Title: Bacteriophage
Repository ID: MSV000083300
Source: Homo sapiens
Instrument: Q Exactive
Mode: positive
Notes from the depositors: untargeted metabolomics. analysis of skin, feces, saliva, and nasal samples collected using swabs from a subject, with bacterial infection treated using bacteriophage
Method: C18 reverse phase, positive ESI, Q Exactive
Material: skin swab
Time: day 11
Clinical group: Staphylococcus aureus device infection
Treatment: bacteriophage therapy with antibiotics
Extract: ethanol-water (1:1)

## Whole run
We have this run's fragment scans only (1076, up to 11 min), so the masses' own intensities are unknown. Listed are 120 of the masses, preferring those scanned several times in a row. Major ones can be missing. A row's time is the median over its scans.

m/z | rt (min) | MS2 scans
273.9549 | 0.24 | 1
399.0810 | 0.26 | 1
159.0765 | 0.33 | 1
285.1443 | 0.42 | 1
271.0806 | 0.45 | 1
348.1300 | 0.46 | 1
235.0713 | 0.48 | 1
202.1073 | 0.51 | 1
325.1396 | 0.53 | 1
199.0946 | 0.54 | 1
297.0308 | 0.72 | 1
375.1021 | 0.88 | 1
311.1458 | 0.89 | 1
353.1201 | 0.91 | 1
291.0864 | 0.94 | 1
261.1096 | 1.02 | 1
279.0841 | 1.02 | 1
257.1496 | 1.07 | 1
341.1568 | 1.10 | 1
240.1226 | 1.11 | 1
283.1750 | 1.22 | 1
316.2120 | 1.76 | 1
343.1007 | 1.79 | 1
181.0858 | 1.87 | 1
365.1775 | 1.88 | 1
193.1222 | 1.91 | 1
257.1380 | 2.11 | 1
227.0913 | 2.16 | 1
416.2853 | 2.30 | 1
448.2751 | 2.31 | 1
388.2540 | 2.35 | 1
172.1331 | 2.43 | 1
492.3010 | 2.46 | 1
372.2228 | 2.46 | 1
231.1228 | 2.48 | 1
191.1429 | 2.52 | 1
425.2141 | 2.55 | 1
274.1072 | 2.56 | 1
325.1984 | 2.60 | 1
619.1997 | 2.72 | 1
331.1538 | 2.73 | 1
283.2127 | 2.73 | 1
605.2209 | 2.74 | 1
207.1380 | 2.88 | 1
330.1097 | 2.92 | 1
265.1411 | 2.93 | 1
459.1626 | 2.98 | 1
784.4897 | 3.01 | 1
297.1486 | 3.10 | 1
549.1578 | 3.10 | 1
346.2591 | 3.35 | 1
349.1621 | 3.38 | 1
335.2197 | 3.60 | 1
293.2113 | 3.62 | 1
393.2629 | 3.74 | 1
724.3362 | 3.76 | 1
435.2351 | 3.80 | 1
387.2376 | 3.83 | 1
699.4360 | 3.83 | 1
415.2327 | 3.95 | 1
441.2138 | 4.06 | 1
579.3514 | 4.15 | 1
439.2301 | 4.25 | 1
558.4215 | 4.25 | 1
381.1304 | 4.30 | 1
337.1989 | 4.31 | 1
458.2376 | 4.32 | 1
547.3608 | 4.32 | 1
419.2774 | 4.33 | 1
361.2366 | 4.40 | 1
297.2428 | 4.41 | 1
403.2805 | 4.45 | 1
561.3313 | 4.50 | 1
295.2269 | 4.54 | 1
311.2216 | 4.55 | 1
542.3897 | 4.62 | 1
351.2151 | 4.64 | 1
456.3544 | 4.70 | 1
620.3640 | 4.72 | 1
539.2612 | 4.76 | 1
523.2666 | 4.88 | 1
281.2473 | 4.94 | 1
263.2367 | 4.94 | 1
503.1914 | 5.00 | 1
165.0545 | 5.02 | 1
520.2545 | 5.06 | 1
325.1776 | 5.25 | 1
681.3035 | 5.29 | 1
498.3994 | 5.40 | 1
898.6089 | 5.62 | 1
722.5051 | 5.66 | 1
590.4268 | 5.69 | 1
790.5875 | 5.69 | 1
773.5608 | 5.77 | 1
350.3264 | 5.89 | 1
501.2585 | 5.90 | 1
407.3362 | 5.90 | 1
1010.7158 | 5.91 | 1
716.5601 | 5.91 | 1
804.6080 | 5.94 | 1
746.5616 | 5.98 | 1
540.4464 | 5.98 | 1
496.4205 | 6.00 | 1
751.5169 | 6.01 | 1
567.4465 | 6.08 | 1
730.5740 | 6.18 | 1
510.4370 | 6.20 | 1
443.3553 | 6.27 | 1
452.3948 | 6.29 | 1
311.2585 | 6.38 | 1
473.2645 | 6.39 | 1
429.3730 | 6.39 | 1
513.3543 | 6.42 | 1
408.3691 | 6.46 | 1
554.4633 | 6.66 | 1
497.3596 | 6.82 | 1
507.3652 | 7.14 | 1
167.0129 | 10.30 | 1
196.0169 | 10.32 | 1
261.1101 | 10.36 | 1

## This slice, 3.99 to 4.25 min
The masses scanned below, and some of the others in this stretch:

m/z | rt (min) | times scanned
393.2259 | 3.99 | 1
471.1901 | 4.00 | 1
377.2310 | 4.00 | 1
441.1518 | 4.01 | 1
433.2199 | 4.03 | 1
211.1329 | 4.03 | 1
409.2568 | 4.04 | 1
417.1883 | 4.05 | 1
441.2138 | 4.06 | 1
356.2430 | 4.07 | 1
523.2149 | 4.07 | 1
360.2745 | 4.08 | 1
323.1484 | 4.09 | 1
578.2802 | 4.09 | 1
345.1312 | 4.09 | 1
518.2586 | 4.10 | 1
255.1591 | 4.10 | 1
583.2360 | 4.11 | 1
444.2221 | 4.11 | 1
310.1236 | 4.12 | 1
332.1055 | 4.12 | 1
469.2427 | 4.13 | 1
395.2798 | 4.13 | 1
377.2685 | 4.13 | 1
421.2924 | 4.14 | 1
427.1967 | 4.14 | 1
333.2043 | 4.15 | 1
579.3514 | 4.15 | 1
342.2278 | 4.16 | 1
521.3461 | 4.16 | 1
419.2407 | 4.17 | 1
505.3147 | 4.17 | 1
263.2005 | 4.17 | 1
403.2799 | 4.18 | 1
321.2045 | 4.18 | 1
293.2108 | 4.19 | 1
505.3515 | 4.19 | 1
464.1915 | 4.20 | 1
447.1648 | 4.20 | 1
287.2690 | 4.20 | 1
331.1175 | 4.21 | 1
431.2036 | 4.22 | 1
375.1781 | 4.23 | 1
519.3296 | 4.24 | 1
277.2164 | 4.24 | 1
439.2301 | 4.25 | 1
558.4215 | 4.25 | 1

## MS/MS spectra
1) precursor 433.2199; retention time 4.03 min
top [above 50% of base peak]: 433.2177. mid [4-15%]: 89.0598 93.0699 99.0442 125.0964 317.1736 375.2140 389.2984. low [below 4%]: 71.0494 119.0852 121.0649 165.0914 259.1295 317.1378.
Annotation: Ion C22H34NaO7+, likely [M+Na]+ of C22H34O7; structure open.
Assigned peaks:
433.2177 C22H34NaO7+ (precursor)
375.2140 C20H32NaO5+
259.1295 C14H20NaO3+
165.0914 C10H13O2+
125.0964 C8H13O+
121.0649 C8H9O+
119.0852 C9H11+
99.0442 C5H7O2+
93.0699 C7H9+
89.0598 C4H9O2+
71.0494 C4H7O+

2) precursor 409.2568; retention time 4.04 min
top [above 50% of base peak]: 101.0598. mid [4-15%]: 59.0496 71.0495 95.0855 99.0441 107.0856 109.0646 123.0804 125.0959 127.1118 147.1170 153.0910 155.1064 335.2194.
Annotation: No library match. Ranked ion formulas (unconfirmed): C23H37O6+, score 0.17. By mass alone: 155.1064 C9H15O2+, 147.1170 C11H15+, 127.1118 C8H15O+, 125.0959 C8H13O+, 123.0804 C8H11O+, 109.0646 C7H9O+, 107.0856 C8H11+, 101.0598 C5H9O2+, 99.0441 C5H7O2+, 95.0855 C7H11+, 71.0495 C4H7O+, 59.0496 C3H7O+.

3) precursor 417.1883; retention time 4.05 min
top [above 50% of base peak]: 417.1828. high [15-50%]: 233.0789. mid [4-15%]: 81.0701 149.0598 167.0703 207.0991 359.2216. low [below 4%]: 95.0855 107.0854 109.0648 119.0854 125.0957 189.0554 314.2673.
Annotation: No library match. Ranked ion formulas (unconfirmed): C21H30NaO7+, score 0.10. By mass alone: 119.0854 C9H11+, 109.0648 C7H9O+, 107.0854 C8H11+, 95.0855 C7H11+, 81.0701 C6H9+.

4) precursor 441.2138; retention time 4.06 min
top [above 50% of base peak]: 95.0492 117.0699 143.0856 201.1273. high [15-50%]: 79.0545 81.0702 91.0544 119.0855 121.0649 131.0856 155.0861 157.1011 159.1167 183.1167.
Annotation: Ion C22H33O9+, likely [M+H]+ of C22H32O9; structure open.
Assigned peaks:
201.1273 C14H17O+
183.1167 C14H15+
159.1167 C12H15+
157.1011 C12H13+
155.0861 C12H11+
143.0856 C11H11+
131.0856 C10H11+
121.0649 C8H9O+
119.0855 C9H11+
117.0699 C9H9+
95.0492 C6H7O+
91.0544 C7H7+
81.0702 C6H9+
79.0545 C6H7+

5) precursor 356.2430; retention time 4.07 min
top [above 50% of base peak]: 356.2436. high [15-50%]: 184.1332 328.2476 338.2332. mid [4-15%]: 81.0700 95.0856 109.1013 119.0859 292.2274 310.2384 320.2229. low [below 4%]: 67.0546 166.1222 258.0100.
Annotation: Ion formula C19H34NO5+; adduct and structure open.
Assigned peaks:
356.2436 C19H34NO5+ (precursor)
338.2332 C19H32NO4+
328.2476 C18H34NO4+
320.2229 C19H30NO3+
310.2384 C18H32NO3+
292.2274 C18H30NO2+
184.1332 C10H18NO2+
166.1222 C10H16NO+
119.0859 C9H11+
109.1013 C8H13+
95.0856 C7H11+
81.0700 C6H9+
67.0546 C5H7+

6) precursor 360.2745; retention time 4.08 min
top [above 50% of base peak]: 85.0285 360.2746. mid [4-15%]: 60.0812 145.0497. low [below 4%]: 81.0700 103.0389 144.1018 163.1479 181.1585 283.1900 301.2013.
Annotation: acylcarnitine; CAR 12:0;O; C19H37NO5; [M+H]+. The places of the oxygens and of any double bond are not determined.
Assigned peaks:
360.2746 C19H38NO5+ (precursor)
145.0497 C6H9O4+
85.0285 C4H5O2+
60.0812 C3H10N+

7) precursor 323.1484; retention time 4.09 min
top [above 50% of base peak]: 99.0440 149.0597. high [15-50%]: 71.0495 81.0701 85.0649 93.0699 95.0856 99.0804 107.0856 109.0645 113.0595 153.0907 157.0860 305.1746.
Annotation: Ion C17H23O6+, likely [M+H]+ of C17H22O6; structure open.
Assigned peaks:
157.0860 C8H13O3+
153.0907 C9H13O2+
149.0597 C9H9O2+
113.0595 C6H9O2+
109.0645 C7H9O+
107.0856 C8H11+
99.0804 C6H11O+
99.0440 C5H7O2+
95.0856 C7H11+
93.0699 C7H9+
85.0649 C5H9O+
81.0701 C6H9+
71.0495 C4H7O+

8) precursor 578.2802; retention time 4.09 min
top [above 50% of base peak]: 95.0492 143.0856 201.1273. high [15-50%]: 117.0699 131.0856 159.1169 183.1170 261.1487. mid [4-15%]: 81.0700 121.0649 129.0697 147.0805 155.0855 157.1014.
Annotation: Ion C26H44NO13+, likely [M+NH4]+ of C26H40O13; structure open.
Assigned peaks:
261.1487 C16H21O3+
201.1273 C14H17O+
183.1170 C14H15+
159.1169 C12H15+
157.1014 C12H13+
155.0855 C12H11+
147.0805 C10H11O+
143.0856 C11H11+
131.0856 C10H11+
129.0697 C10H9+
121.0649 C8H9O+
117.0699 C9H9+
95.0492 C6H7O+
81.0700 C6H9+

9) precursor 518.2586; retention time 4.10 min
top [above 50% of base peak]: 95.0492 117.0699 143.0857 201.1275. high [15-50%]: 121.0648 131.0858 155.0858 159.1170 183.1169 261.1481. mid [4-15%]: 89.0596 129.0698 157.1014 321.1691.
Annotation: Ion C24H40NO11+, likely [M+NH4]+ of C24H36O11; structure open.
Assigned peaks:
321.1691 C18H25O5+
261.1481 C16H21O3+
201.1275 C14H17O+
183.1169 C14H15+
159.1170 C12H15+
157.1014 C12H13+
155.0858 C12H11+
143.0857 C11H11+
131.0858 C10H11+
129.0698 C10H9+
121.0648 C8H9O+
117.0699 C9H9+
95.0492 C6H7O+
89.0596 C4H9O2+

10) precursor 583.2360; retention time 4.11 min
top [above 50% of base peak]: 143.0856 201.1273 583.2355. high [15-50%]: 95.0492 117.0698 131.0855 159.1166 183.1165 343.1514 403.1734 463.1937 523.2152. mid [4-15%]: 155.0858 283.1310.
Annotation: Appears at about the same time as scan 8, and together they fit one molecule, C26H40O13, as [M+NH4]+ there and [M+Na]+ here. That would make the ion C26H40NaO13+.
Assigned peaks:
583.2355 C26H40NaO13+ (precursor)
523.2152 C24H36NaO11+
463.1937 C22H32NaO9+
403.1734 C20H28NaO7+
343.1514 C18H24NaO5+
283.1310 C16H20NaO3+
201.1273 C14H17O+
183.1165 C14H15+
159.1166 C12H15+
155.0858 C12H11+
143.0856 C11H11+
131.0855 C10H11+
117.0698 C9H9+
95.0492 C6H7O+

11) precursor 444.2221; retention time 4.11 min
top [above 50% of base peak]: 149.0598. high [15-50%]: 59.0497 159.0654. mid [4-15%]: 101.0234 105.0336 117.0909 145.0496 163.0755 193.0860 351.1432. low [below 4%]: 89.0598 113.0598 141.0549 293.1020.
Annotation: Ion C21H34NO9+, likely [M+NH4]+ of C21H30O9; structure open. Class: Benzene and substituted derivatives.
Assigned peaks:
351.1432 C18H23O7+
193.0860 C11H13O3+
163.0755 C10H11O2+
159.0654 C7H11O4+
149.0598 C9H9O2+
145.0496 C6H9O4+
117.0909 C6H13O2+
105.0336 C7H5O+
101.0234 C4H5O3+
59.0497 C3H7O+

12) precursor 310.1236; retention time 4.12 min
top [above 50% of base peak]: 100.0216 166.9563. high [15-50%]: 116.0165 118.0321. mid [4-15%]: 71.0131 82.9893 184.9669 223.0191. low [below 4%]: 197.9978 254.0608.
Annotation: Tentative composition C12H25NO4PS+.
Assigned peaks:
223.0191 C7H12O4PS+
166.9563 C3H4O4PS+
118.0321 C4H8NOS+
116.0165 C4H6NOS+
100.0216 C4H6NS+
82.9893 H4O3P+
Possible structures for C12H24NO4PS [M+H]+ (probability):
CCCCOP(=O)(OCCCC)SC=CC(=O)NC (in silico): 13%
not listed: 87%

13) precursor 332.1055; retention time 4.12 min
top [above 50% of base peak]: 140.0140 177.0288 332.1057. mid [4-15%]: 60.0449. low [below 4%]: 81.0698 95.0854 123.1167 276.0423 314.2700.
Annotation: Tentative composition C12H24NNaO4PS+.
Assigned peaks:
332.1057 C12H24NNaO4PS+ (precursor)
177.0288 C4H11NaO4P+
60.0449 C2H6NO+

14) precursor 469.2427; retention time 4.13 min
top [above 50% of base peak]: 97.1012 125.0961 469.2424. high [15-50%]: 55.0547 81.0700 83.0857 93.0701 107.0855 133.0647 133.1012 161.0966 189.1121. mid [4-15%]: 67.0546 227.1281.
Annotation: Tentative composition C24H37O9+.
Assigned peaks:
469.2424 C24H37O9+ (precursor)
227.1281 C12H19O4+
189.1121 C9H17O4+
161.0966 C11H13O+
133.1012 C10H13+
133.0647 C9H9O+
125.0961 C8H13O+
107.0855 C8H11+
97.1012 C7H13+
93.0701 C7H9+
83.0857 C6H11+
81.0700 C6H9+
67.0546 C5H7+
55.0547 C4H7+

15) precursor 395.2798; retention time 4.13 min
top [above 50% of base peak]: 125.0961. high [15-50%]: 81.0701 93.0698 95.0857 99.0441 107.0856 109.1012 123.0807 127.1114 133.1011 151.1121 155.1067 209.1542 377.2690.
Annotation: Ion formula C23H39O5+; adduct and structure open.
Assigned peaks:
377.2690 C23H37O4+
209.1542 C13H21O2+
155.1067 C9H15O2+
151.1121 C10H15O+
133.1011 C10H13+
127.1114 C8H15O+
125.0961 C8H13O+
123.0807 C8H11O+
109.1012 C8H13+
107.0856 C8H11+
99.0441 C5H7O2+
95.0857 C7H11+
93.0698 C7H9+
81.0701 C6H9+

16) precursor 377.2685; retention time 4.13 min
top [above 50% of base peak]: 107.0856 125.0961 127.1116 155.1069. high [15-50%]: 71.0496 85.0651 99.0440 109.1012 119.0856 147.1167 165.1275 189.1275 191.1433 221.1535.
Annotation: Formula only (level 4): ion C23H37O4+; adduct uncertain.
Assigned peaks:
221.1535 C14H21O2+
191.1433 C13H19O+
189.1275 C13H17O+
165.1275 C11H17O+
155.1069 C9H15O2+
147.1167 C11H15+
127.1116 C8H15O+
125.0961 C8H13O+
119.0856 C9H11+
109.1012 C8H13+
107.0856 C8H11+
99.0440 C5H7O2+
85.0651 C5H9O+
71.0496 C4H7O+

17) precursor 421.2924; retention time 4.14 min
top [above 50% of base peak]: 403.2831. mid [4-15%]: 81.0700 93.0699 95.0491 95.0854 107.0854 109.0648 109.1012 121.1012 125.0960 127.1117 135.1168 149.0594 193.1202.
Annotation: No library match. Ranked ion formulas (unconfirmed): C23H42NaO5+, score 0.66. Top candidate: [M+Na]+ of C23H42O5. Under C23H42NaO5+: fragment formulas: 403.2831 C23H40NaO4+, 193.1202 C10H18NaO2+, 149.0594 C9H9O2+, 135.1168 C10H15+, 127.1117 C8H15O+, 125.0960 C8H13O+, 121.1012 C9H13+, 109.1012 C8H13+, 109.0648 C7H9O+, 107.0854 C8H11+, 95.0854 C7H11+, 95.0491 C6H7O+, 93.0699 C7H9+, 81.0700 C6H9+. Neutral losses: H2O to 403.2831.

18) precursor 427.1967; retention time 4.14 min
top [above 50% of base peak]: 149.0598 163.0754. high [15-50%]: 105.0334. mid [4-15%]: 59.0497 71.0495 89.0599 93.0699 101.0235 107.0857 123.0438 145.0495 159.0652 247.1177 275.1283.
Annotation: Comes out with scan 11, and together they fit one molecule, C21H30O9, as [M+NH4]+ there and [M+H]+ here. So this ion is probably C21H31O9+.
Assigned peaks:
275.1283 C16H19O4+
247.1177 C11H19O6+
163.0754 C10H11O2+
159.0652 C7H11O4+
149.0598 C9H9O2+
145.0495 C6H9O4+
123.0438 C7H7O2+
107.0857 C8H11+
105.0334 C7H5O+
101.0235 C4H5O3+
93.0699 C7H9+
89.0599 C4H9O2+
71.0495 C4H7O+
59.0497 C3H7O+

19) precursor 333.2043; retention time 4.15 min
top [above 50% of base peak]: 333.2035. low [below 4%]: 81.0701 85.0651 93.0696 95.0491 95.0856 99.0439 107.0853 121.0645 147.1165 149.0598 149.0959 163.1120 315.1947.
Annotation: Tentative composition C18H30NaO4+. A better scan would help confirm this.
Assigned peaks:
333.2035 C18H30NaO4+ (precursor)
163.1120 C11H15O+
149.0959 C10H13O+
149.0598 C9H9O2+
147.1165 C11H15+
121.0645 C8H9O+
107.0853 C8H11+
99.0439 C5H7O2+
95.0856 C7H11+
95.0491 C6H7O+
93.0696 C7H9+
85.0651 C5H9O+
81.0701 C6H9+

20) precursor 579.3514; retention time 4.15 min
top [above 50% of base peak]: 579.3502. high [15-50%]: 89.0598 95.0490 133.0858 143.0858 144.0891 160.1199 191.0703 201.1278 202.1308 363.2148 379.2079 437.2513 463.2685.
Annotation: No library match. Formula: undetermined. By mass alone: 143.0858 C11H11+, 133.0858 C6H13O3+, 95.0490 C6H7O+, 89.0598 C4H9O2+. Commonly read as 133.0858 (polyethylene glycol unit), 89.0598 (polyethylene glycol unit), though other structures fit.

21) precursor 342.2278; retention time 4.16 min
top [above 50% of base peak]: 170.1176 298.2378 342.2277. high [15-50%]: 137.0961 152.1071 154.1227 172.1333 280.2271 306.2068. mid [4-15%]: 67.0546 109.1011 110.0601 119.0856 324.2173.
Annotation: Ion formula C18H32NO5+; adduct and structure open.
Assigned peaks:
342.2277 C18H32NO5+ (precursor)
324.2173 C18H30NO4+
306.2068 C18H28NO3+
298.2378 C17H32NO3+
280.2271 C17H30NO2+
172.1333 C9H18NO2+
170.1176 C9H16NO2+
154.1227 C9H16NO+
152.1071 C9H14NO+
137.0961 C9H13O+
119.0856 C9H11+
110.0601 C6H8NO+
109.1011 C8H13+
67.0546 C5H7+

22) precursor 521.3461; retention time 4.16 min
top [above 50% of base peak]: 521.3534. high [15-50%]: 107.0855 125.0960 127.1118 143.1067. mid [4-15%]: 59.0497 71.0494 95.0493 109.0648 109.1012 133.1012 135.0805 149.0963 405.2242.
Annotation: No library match. Formula: undetermined. By mass alone: 149.0963 C10H13O+, 143.1067 C8H15O2+, 135.0805 C9H11O+, 133.1012 C10H13+, 127.1118 C8H15O+, 125.0960 C8H13O+, 109.1012 C8H13+, 109.0648 C7H9O+, 107.0855 C8H11+, 95.0493 C6H7O+, 71.0494 C4H7O+, 59.0497 C3H7O+.

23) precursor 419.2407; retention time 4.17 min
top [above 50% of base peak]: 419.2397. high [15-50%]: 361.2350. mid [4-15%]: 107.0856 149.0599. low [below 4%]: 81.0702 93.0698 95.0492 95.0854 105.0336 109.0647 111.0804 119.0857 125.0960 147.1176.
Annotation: Tentative composition C22H36NaO6+.
Assigned peaks:
419.2397 C22H36NaO6+ (precursor)
361.2350 C20H34NaO4+
149.0599 C9H9O2+
147.1176 C11H15+
125.0960 C8H13O+
119.0857 C9H11+
111.0804 C7H11O+
109.0647 C7H9O+
107.0856 C8H11+
105.0336 C7H5O+
95.0854 C7H11+
95.0492 C6H7O+
93.0698 C7H9+
81.0702 C6H9+

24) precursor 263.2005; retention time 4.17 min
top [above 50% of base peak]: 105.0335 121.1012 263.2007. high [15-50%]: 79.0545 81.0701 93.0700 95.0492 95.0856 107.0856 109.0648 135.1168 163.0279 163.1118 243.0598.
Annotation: Ion formula C17H27O2+; adduct and structure open.
Assigned peaks:
263.2007 C17H27O2+ (precursor)
163.1118 C11H15O+
135.1168 C10H15+
121.1012 C9H13+
109.0648 C7H9O+
107.0856 C8H11+
105.0335 C7H5O+
95.0856 C7H11+
95.0492 C6H7O+
93.0700 C7H9+
81.0701 C6H9+
79.0545 C6H7+

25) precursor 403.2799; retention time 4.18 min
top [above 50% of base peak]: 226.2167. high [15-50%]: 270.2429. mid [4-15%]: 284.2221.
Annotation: Ion C20H39N2O6+, likely [M+H]+ of C20H38N2O6; structure open.
Assigned peaks:
284.2221 C16H30NO3+
270.2429 C16H32NO2+
226.2167 C14H28NO+
Possible structures for C20H38N2O6 [M+H]+ (probability):
CCCCCCCCCCCC(=O)N(CCO)CCN(CC(=O)O)CC(=O)O: 28%
CCCCCCCCCCCC(=O)NCCN(CCOCC(=O)O)CC(=O)O: 8%
not listed: 64%

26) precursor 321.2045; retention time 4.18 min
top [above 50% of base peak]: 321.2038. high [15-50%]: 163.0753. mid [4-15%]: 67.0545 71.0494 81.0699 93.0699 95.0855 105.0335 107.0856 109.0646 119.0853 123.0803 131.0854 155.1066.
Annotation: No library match. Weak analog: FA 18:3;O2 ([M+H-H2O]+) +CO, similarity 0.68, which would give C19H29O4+. Formula: undetermined. By mass alone: 155.1066 C9H15O2+, 131.0854 C10H11+, 123.0803 C8H11O+, 119.0853 C9H11+, 109.0646 C7H9O+, 107.0856 C8H11+, 95.0855 C7H11+, 93.0699 C7H9+, 81.0699 C6H9+, 71.0494 C4H7O+, 67.0545 C5H7+.

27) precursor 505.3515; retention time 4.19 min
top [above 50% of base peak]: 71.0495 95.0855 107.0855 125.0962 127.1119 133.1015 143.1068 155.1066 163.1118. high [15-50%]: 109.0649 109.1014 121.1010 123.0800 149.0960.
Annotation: Tentative composition C30H49O6+.
Assigned peaks:
163.1118 C11H15O+
155.1066 C9H15O2+
149.0960 C10H13O+
143.1068 C8H15O2+
133.1015 C10H13+
127.1119 C8H15O+
125.0962 C8H13O+
123.0800 C8H11O+
121.1010 C9H13+
109.1014 C8H13+
109.0649 C7H9O+
107.0855 C8H11+
95.0855 C7H11+
71.0495 C4H7O+

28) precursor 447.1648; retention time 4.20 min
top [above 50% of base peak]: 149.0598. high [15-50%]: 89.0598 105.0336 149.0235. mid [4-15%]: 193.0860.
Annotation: Tentative composition C23H27O9+. Class: Benzene and substituted derivatives.
Assigned peaks:
193.0860 C11H13O3+
149.0598 C9H9O2+
149.0235 C8H5O3+
105.0336 C7H5O+
89.0598 C4H9O2+

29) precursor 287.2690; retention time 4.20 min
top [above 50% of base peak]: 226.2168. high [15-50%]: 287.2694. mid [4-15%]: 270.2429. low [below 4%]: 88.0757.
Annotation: Ion C16H35N2O2+, likely [M+H]+ of C16H34N2O2; structure open.
Assigned peaks:
287.2694 C16H35N2O2+ (precursor)
270.2429 C16H32NO2+
226.2168 C14H28NO+
Possible structures for C16H34N2O2 [M+H]+ (probability):
N-[2-(2-hydroxyethylamino)ethyl]dodecanamide, CCCCCCCCCCCC(=O)NCCNCCO: 23%
not listed: 77%

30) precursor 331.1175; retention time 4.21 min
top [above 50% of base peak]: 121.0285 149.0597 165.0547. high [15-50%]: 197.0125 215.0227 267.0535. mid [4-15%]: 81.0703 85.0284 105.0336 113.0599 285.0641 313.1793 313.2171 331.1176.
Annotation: Ion C18H19O6+, likely [M+H]+ of C18H18O6; structure open.
Assigned peaks:
331.1176 C18H19O6+ (precursor)
165.0547 C9H9O3+
149.0597 C9H9O2+
121.0285 C7H5O2+
113.0599 C6H9O2+
105.0336 C7H5O+
85.0284 C4H5O2+
81.0703 C6H9+
Possible structures for C18H18O6 [M+H]+ (probability):
O=C(OCCOCCOC(=O)c1ccc(O)cc1)c1ccccc1 (in silico): 9%
O=C(OCCOCCOC(=O)c1ccccc1O)c1ccccc1 (in silico): 8%
not listed: 83%

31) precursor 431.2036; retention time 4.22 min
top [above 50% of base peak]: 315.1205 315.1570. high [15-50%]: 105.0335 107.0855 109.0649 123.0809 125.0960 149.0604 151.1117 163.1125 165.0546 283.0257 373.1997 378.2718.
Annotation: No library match. Ranked ion formulas (unconfirmed): C22H32NaO7+, score 0.21. By mass alone: 163.1125 C11H15O+, 151.1117 C10H15O+, 125.0960 C8H13O+, 123.0809 C8H11O+, 109.0649 C7H9O+, 107.0855 C8H11+.

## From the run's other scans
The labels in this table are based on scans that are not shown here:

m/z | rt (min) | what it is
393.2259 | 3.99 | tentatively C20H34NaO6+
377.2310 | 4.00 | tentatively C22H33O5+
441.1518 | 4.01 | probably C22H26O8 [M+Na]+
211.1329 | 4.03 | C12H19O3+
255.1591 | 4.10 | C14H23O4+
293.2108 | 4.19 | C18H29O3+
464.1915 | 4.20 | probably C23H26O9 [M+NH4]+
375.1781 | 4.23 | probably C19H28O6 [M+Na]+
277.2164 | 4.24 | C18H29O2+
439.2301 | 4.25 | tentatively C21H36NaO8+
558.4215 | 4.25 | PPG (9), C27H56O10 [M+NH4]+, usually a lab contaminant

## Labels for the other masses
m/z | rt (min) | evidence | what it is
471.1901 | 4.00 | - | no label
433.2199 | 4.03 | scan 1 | probably C22H34O7 [M+Na]+
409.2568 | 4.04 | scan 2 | no label
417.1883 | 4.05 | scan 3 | no label
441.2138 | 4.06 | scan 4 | probably C22H32O9 [M+H]+
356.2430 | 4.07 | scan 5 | C19H34NO5+
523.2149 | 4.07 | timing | probably [M+Na]+ of the molecule that gives 518.2586 (C24H36O11)
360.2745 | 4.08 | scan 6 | CAR 12:0;O, C19H37NO5 [M+H]+
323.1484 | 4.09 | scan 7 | probably C17H22O6 [M+H]+
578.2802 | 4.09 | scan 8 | probably C26H40O13 [M+NH4]+
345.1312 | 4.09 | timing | probably [M+Na]+ of the molecule that gives 323.1484 (C17H22O6)
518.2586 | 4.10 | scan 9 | probably C24H36O11 [M+NH4]+
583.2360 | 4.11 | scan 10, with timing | probably [M+Na]+ of the molecule that gives 578.2802 (C26H40O13)
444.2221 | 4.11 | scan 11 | probably C21H30O9 [M+NH4]+
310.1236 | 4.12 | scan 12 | tentatively C12H25NO4PS+
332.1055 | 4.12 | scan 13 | tentatively C12H24NNaO4PS+
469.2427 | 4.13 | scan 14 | tentatively C24H37O9+
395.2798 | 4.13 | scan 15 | C23H39O5+
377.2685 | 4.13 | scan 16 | C23H37O4+
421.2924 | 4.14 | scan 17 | no label
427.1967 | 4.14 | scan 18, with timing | probably [M+H]+ of the molecule that gives 444.2221 (C21H30O9)
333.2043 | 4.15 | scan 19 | tentatively C18H30NaO4+
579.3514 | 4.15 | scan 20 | no label
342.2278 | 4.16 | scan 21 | C18H32NO5+
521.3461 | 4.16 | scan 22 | no label
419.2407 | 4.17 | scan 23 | tentatively C22H36NaO6+
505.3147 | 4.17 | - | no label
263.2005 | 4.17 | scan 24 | C17H27O2+
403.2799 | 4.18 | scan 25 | probably C20H38N2O6 [M+H]+
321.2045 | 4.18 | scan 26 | no label
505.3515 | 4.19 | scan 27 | tentatively C30H49O6+
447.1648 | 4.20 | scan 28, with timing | probably [M+H]+ of the molecule that gives 464.1915 (C23H26O9)
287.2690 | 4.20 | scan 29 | probably C16H34N2O2 [M+H]+
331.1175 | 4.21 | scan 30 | probably C18H18O6 [M+H]+
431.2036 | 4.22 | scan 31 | no label
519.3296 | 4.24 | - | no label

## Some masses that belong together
- At 4.09 min, 2 masses probably come from one molecule, C17H22O6: 323.1484 [M+H]+ and 345.1312 [M+Na]+.
- At 4.09 min, 2 masses probably come from one molecule, C26H40O13: 578.2802 [M+NH4]+ and 583.2360 [M+Na]+.
- At 4.10 min, 2 masses probably come from one molecule, C24H36O11: 518.2586 [M+NH4]+ and 523.2149 [M+Na]+.
- At 4.11 min, 2 masses probably come from one molecule, C21H30O9: 444.2221 [M+NH4]+ and 427.1967 [M+H]+.
- At 4.20 min, 2 masses probably come from one molecule, C23H26O9: 464.1915 [M+NH4]+ and 447.1648 [M+H]+.